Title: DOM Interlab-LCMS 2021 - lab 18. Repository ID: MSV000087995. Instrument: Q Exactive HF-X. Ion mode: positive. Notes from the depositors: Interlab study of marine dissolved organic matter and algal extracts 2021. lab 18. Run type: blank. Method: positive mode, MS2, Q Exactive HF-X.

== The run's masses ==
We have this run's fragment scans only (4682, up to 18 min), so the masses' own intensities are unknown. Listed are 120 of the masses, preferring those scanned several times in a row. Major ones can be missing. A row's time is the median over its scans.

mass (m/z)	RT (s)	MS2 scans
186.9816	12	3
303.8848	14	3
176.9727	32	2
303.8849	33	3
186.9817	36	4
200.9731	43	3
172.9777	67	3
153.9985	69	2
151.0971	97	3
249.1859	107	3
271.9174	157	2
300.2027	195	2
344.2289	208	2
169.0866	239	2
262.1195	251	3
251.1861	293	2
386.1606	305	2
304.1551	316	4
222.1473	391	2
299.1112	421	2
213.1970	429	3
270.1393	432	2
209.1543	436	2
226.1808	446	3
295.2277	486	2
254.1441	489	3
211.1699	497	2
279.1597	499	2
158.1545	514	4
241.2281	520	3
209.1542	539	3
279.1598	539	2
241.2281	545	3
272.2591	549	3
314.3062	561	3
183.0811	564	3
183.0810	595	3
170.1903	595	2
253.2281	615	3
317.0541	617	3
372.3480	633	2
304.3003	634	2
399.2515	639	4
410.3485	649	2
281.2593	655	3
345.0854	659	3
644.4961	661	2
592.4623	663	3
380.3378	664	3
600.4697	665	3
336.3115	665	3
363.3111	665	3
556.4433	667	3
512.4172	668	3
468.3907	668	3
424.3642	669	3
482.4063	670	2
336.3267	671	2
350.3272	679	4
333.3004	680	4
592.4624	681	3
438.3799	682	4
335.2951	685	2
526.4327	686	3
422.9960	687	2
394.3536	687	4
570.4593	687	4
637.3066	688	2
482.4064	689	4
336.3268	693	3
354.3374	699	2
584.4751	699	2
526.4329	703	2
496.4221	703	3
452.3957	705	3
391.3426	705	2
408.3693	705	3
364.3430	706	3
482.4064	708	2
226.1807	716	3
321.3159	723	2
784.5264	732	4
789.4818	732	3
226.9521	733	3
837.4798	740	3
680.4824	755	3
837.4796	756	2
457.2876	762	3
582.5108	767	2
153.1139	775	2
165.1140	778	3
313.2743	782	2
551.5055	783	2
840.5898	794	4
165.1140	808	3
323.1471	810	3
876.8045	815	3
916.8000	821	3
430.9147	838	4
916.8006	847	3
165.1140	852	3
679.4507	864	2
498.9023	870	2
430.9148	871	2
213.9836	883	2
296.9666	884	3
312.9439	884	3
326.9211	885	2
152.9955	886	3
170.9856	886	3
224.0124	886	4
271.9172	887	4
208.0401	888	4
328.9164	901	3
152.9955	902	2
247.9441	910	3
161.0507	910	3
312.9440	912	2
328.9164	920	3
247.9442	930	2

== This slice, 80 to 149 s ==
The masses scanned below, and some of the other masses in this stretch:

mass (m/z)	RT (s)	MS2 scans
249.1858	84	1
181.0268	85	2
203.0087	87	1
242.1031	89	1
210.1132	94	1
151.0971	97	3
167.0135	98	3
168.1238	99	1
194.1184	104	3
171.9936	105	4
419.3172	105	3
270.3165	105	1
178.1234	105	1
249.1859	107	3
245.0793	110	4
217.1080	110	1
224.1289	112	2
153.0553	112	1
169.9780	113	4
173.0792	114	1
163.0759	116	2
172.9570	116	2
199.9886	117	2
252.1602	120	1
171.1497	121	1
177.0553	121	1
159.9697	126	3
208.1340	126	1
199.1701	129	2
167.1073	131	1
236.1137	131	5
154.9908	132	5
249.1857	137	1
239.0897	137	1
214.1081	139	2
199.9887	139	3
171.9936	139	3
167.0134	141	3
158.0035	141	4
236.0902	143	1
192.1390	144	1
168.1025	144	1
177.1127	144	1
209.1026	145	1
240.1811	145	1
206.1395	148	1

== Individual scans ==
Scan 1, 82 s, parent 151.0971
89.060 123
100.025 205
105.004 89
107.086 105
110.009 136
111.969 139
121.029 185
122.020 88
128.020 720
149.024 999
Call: C6H15O4+; most likely C6H14O4 as [M+H]+. No structure assigned. Much of the strong signal is not assigned to this ion.

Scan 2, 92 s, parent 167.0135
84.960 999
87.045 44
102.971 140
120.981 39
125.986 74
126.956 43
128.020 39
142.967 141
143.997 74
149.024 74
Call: Likely inorganic or metal-containing ion. (p = 0.80)

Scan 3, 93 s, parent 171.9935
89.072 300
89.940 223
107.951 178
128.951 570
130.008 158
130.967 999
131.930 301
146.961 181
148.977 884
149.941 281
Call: Likely inorganic or metal-containing ion. A better scan would help confirm this. (p = 0.78)

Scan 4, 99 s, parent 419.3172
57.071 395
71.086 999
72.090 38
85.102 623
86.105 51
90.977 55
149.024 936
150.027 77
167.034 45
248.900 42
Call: C26H43O4+; most likely C26H42O4 as [M+H]+. No structure assigned. (p = 0.97). Likely class: Benzene and substituted derivatives.
Peaks:
- 167.034: C8H7O4+
- 149.024: C8H5O3+
- 85.102: C6H13+
- 71.086: C5H11+
- 57.071: C4H9+

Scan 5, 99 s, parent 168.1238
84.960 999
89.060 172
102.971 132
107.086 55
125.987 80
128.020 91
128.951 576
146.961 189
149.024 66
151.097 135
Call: This mass peaks at the same time as that of scan 1, and together they fit one molecule, C6H14O4, as [M+H]+ there and [M+NH4]+ here. That would make the ion C6H18NO4+.

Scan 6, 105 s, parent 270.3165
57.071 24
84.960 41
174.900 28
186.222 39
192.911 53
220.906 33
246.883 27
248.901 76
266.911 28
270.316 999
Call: Tentative composition C18H40N+.

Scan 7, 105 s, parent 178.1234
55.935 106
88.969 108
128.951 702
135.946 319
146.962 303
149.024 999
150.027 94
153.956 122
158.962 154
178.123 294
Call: Tentative composition C11H16NO+. The call may need more than this one scan. Much of the strong signal is not assigned to this ion.

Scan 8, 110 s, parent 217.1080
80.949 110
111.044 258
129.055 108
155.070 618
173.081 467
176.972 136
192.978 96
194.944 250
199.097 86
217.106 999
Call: Precursor loses H2O to 199.097. Candidate ion formulas, none certain: C10H17O5+ 0.89. Top candidate: [M+H]+ of C10H16O5. If C10H17O5+: fragments: 199.097 C10H15O4+, 173.081 C8H13O4+, 155.070 C8H11O3+, 129.055 C6H9O3+, 111.044 C6H7O2+. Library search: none.

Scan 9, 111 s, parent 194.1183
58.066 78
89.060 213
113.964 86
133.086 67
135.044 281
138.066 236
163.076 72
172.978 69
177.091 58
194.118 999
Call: Composition C11H16NO2+; not identified further. (p = 0.99).
Peaks:
- 194.118: C11H16NO2+ (precursor)
- 177.091: C11H13O2+
- 163.076: C10H11O2+
- 135.044: C8H7O2+
- 58.066: C3H8N+

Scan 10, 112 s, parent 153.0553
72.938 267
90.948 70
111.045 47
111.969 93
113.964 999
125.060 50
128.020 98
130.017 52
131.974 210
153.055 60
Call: Tentative composition C8H9O3+. Another ion of the same compound would help confirm this. Much of the strong signal is not assigned to this ion.

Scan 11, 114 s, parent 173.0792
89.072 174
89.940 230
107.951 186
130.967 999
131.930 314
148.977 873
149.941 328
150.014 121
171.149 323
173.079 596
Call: Tentative composition C6H14NaO4+. The call may need more than this one scan. Much of the strong signal is not assigned to this ion.

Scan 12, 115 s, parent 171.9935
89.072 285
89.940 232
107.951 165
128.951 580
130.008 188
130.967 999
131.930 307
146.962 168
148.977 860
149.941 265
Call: Likely iron adduct ion: FeC4H8N2O2+. (p = 0.95)

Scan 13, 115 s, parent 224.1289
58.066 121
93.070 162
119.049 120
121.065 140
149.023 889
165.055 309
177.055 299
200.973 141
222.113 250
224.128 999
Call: Tentative composition C12H18NO3+. The call may need more than this one scan.

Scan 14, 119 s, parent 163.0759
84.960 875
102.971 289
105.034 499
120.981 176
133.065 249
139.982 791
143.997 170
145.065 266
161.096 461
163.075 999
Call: C10H11O2+; most likely C10H10O2 as [M+H]+. No structure assigned.

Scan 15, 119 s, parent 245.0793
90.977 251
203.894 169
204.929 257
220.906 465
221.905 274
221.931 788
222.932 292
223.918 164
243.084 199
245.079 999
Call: Composition C12H14NaO4+; not identified further. Another ion of the same compound would help confirm this. Much of the strong signal is not assigned to this ion.

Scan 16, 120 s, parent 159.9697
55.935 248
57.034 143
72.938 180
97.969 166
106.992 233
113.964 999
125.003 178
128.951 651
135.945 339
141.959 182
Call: Likely inorganic or metal-containing ion. (p = 0.80)

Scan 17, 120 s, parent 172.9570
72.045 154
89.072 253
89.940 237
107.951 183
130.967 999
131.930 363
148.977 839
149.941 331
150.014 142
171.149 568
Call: Formula: undetermined. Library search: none.

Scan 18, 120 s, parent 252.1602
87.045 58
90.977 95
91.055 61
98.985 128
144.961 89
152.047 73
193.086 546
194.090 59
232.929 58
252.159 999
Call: Composition C14H22NO3+; not identified further. (p = 0.96).
Peaks:
- 252.159: C14H22NO3+ (precursor)
- 193.086: C11H13O3+
- 152.047: C8H8O3+•
- 91.055: C7H7+
- 87.045: C4H7O2+

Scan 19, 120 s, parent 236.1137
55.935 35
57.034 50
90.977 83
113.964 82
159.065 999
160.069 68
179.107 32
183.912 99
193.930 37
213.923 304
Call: Tentatively triacetin, CC(=O)OCC(COC(C)=O)OC(C)=O or a related isomer (C9H14O6, [M+NH4]+). (p = 0.66).
Ranked candidates for C9H14O6 [M+NH4]+:
- triacetin, CC(=O)OCC(COC(C)=O)OC(C)=O 0.47
- other 0.53
Peaks:
- 159.065: C7H11O4+
- 57.034: C3H5O+

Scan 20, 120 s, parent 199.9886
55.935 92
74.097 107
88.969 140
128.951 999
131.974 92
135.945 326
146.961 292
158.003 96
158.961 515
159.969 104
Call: Likely inorganic or metal-containing ion. (p = 0.80)

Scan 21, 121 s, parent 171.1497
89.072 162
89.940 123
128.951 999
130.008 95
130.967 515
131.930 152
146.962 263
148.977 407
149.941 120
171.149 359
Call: Tentative composition C9H19N2O+. The call may need more than this one scan. Much of the strong signal is not assigned to this ion.

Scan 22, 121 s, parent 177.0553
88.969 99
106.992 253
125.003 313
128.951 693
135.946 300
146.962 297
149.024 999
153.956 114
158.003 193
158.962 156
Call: Tentative composition C10H9O3+. A better scan would help confirm this. Much of the strong signal is not assigned to this ion.

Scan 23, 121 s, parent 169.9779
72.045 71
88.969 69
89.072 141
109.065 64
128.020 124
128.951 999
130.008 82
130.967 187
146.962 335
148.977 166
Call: Likely iron adduct ion: FeC4H6N2O2+. (p = 0.97)

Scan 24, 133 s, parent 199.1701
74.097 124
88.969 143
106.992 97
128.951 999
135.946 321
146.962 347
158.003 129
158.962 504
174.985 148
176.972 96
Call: C12H23O2+; most likely C12H22O2 as [M+H]+. No structure assigned. Much of the strong signal is not assigned to this ion.

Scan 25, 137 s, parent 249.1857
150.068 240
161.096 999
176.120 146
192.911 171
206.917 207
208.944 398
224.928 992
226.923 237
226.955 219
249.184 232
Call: Tentative composition C16H25O2+. Much of the strong signal is not assigned to this ion.

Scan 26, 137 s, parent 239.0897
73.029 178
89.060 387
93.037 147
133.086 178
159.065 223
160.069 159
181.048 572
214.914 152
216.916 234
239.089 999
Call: C10H16NaO5+; most likely C10H16O5 as [M+Na]+. No structure assigned. (p = 0.78).
Peaks:
- 239.089: C10H16NaO5+ (precursor)
- 181.048: C7H10NaO4+
- 159.065: C7H11O4+
- 133.086: C6H13O3+
- 89.060: C4H9O2+
- 73.029: C3H5O2+

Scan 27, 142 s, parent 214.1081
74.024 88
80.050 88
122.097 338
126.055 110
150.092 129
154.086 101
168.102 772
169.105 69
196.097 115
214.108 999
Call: Level 2: kainic acid | C10H15NO4 | [M+H]+ | C=C(C)C1CNC(C(=O)O)C1CC(=O)O. Compound class: Organic acids and derivatives / Carboxylic acids and derivatives.
Peaks:
- 214.108: C10H16NO4+ (precursor)
- 196.097: C10H14NO3+
- 168.102: C9H14NO2+
- 154.086: C8H12NO2+ (piece *C1C(C(=C)C)CNC1C(=O)O)
- 150.092: C9H12NO+
- 126.055: C6H8NO2+
- 122.097: C8H12N+
- 80.050: C5H6N+
- 74.024: C2H4NO2+

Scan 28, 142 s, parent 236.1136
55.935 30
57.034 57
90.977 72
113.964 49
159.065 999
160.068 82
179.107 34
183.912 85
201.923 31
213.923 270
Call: Tentatively triacetin, CC(=O)OCC(COC(C)=O)OC(C)=O or a related isomer (C9H14O6, [M+NH4]+). (p = 0.67).
Ranked candidates for C9H14O6 [M+NH4]+:
- triacetin, CC(=O)OCC(COC(C)=O)OC(C)=O 0.47
- other 0.53
Peaks:
- 159.065: C7H11O4+
- 57.034: C3H5O+

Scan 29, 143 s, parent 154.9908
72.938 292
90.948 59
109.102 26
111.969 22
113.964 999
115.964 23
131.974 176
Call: Likely inorganic or metal-containing ion. (p = 0.80)

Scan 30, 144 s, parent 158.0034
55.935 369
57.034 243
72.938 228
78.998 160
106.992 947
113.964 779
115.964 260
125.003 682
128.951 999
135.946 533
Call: Likely inorganic or metal-containing ion. A better scan would help confirm this. (p = 0.78)

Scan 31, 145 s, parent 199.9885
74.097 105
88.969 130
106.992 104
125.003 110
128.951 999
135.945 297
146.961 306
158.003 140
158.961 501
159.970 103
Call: Likely inorganic or metal-containing ion. (p = 0.80)

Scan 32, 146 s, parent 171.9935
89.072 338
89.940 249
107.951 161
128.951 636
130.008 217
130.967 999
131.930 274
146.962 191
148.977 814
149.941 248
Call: Likely inorganic or metal-containing ion. (p = 0.80)

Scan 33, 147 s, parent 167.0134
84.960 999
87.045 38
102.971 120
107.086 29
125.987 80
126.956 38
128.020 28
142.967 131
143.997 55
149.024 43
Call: Likely inorganic or metal-containing ion. (p = 0.80)

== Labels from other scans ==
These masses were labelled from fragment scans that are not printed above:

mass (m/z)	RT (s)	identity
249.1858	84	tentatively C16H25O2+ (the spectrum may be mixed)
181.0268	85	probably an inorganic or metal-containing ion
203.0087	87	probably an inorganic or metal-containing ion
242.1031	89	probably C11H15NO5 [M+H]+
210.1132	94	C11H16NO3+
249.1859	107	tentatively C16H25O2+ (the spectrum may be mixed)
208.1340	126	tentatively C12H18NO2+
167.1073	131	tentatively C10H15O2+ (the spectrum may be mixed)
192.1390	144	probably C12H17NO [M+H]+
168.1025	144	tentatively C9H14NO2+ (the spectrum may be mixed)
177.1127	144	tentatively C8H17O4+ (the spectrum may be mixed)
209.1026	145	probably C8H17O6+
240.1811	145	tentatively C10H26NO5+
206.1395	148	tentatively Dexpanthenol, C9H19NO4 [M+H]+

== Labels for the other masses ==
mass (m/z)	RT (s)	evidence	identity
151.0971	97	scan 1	probably C6H14O4 [M+H]+ (the spectrum may be mixed)
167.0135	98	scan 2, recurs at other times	probably an inorganic or metal-containing ion (perhaps background, or a peak's tail)
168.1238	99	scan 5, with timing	probably [M+NH4]+ of the molecule that gives 151.0971 (C6H14O4)
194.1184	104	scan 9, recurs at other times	C11H16NO2+ (perhaps background, or a peak's tail)
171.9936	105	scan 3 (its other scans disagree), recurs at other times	probably an inorganic or metal-containing ion (perhaps background, or a peak's tail)
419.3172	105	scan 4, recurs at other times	probably C26H42O4 [M+H]+ (perhaps background, or a peak's tail)
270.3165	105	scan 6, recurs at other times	tentatively C18H40N+ (perhaps background, or a peak's tail)
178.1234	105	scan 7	tentatively C11H16NO+ (the spectrum may be mixed)
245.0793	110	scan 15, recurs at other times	probably C12H14NaO4+ (the spectrum may be mixed) (perhaps background, or a peak's tail)
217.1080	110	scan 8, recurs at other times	unknown (perhaps background, or a peak's tail)
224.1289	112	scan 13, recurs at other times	tentatively C12H18NO3+ (perhaps background, or a peak's tail)
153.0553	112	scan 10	tentatively C8H9O3+ (the spectrum may be mixed)
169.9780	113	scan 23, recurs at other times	probably an iron adduct ion (perhaps background, or a peak's tail)
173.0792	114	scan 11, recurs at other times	tentatively C6H14NaO4+ (the spectrum may be mixed) (perhaps background, or a peak's tail)
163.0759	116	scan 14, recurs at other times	probably C10H10O2 [M+H]+ (perhaps background, or a peak's tail)
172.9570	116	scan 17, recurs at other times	unknown (perhaps background, or a peak's tail)
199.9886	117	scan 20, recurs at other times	probably an inorganic or metal-containing ion (perhaps background, or a peak's tail)
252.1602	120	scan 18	C14H22NO3+
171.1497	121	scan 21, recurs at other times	tentatively C9H19N2O+ (the spectrum may be mixed) (perhaps background, or a peak's tail)
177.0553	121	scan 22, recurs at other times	tentatively C10H9O3+ (the spectrum may be mixed) (perhaps background, or a peak's tail)
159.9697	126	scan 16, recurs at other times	probably an inorganic or metal-containing ion (perhaps background, or a peak's tail)
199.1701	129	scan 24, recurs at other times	probably C12H22O2 [M+H]+ (the spectrum may be mixed) (perhaps background, or a peak's tail)
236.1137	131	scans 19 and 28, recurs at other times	tentatively triacetin or an isomer, C9H14O6 [M+NH4]+ (perhaps background, or a peak's tail)
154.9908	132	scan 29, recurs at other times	probably an inorganic or metal-containing ion (perhaps background, or a peak's tail)
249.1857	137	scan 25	tentatively C16H25O2+ (the spectrum may be mixed)
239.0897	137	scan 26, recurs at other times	probably C10H16O5 [M+Na]+ (perhaps background, or a peak's tail)
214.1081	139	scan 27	putatively kainic acid, C10H15NO4 [M+H]+
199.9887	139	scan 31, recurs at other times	probably an inorganic or metal-containing ion (perhaps background, or a peak's tail)
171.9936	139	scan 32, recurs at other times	probably an inorganic or metal-containing ion (perhaps background, or a peak's tail)
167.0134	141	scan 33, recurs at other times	probably an inorganic or metal-containing ion (perhaps background, or a peak's tail)
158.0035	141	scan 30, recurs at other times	probably an inorganic or metal-containing ion (perhaps background, or a peak's tail)
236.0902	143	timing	probably [M+Na]+ of the molecule that gives 214.1081 (putatively kainic acid)

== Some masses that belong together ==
- At 97 s, 2 masses probably come from one molecule, C6H14O4: 151.0971 [M+H]+ and 168.1238 [M+NH4]+.
- At 139 s, 2 masses probably come from one molecule, putatively kainic acid (C10H15NO4): 214.1081 [M+H]+ and 236.0902 [M+Na]+.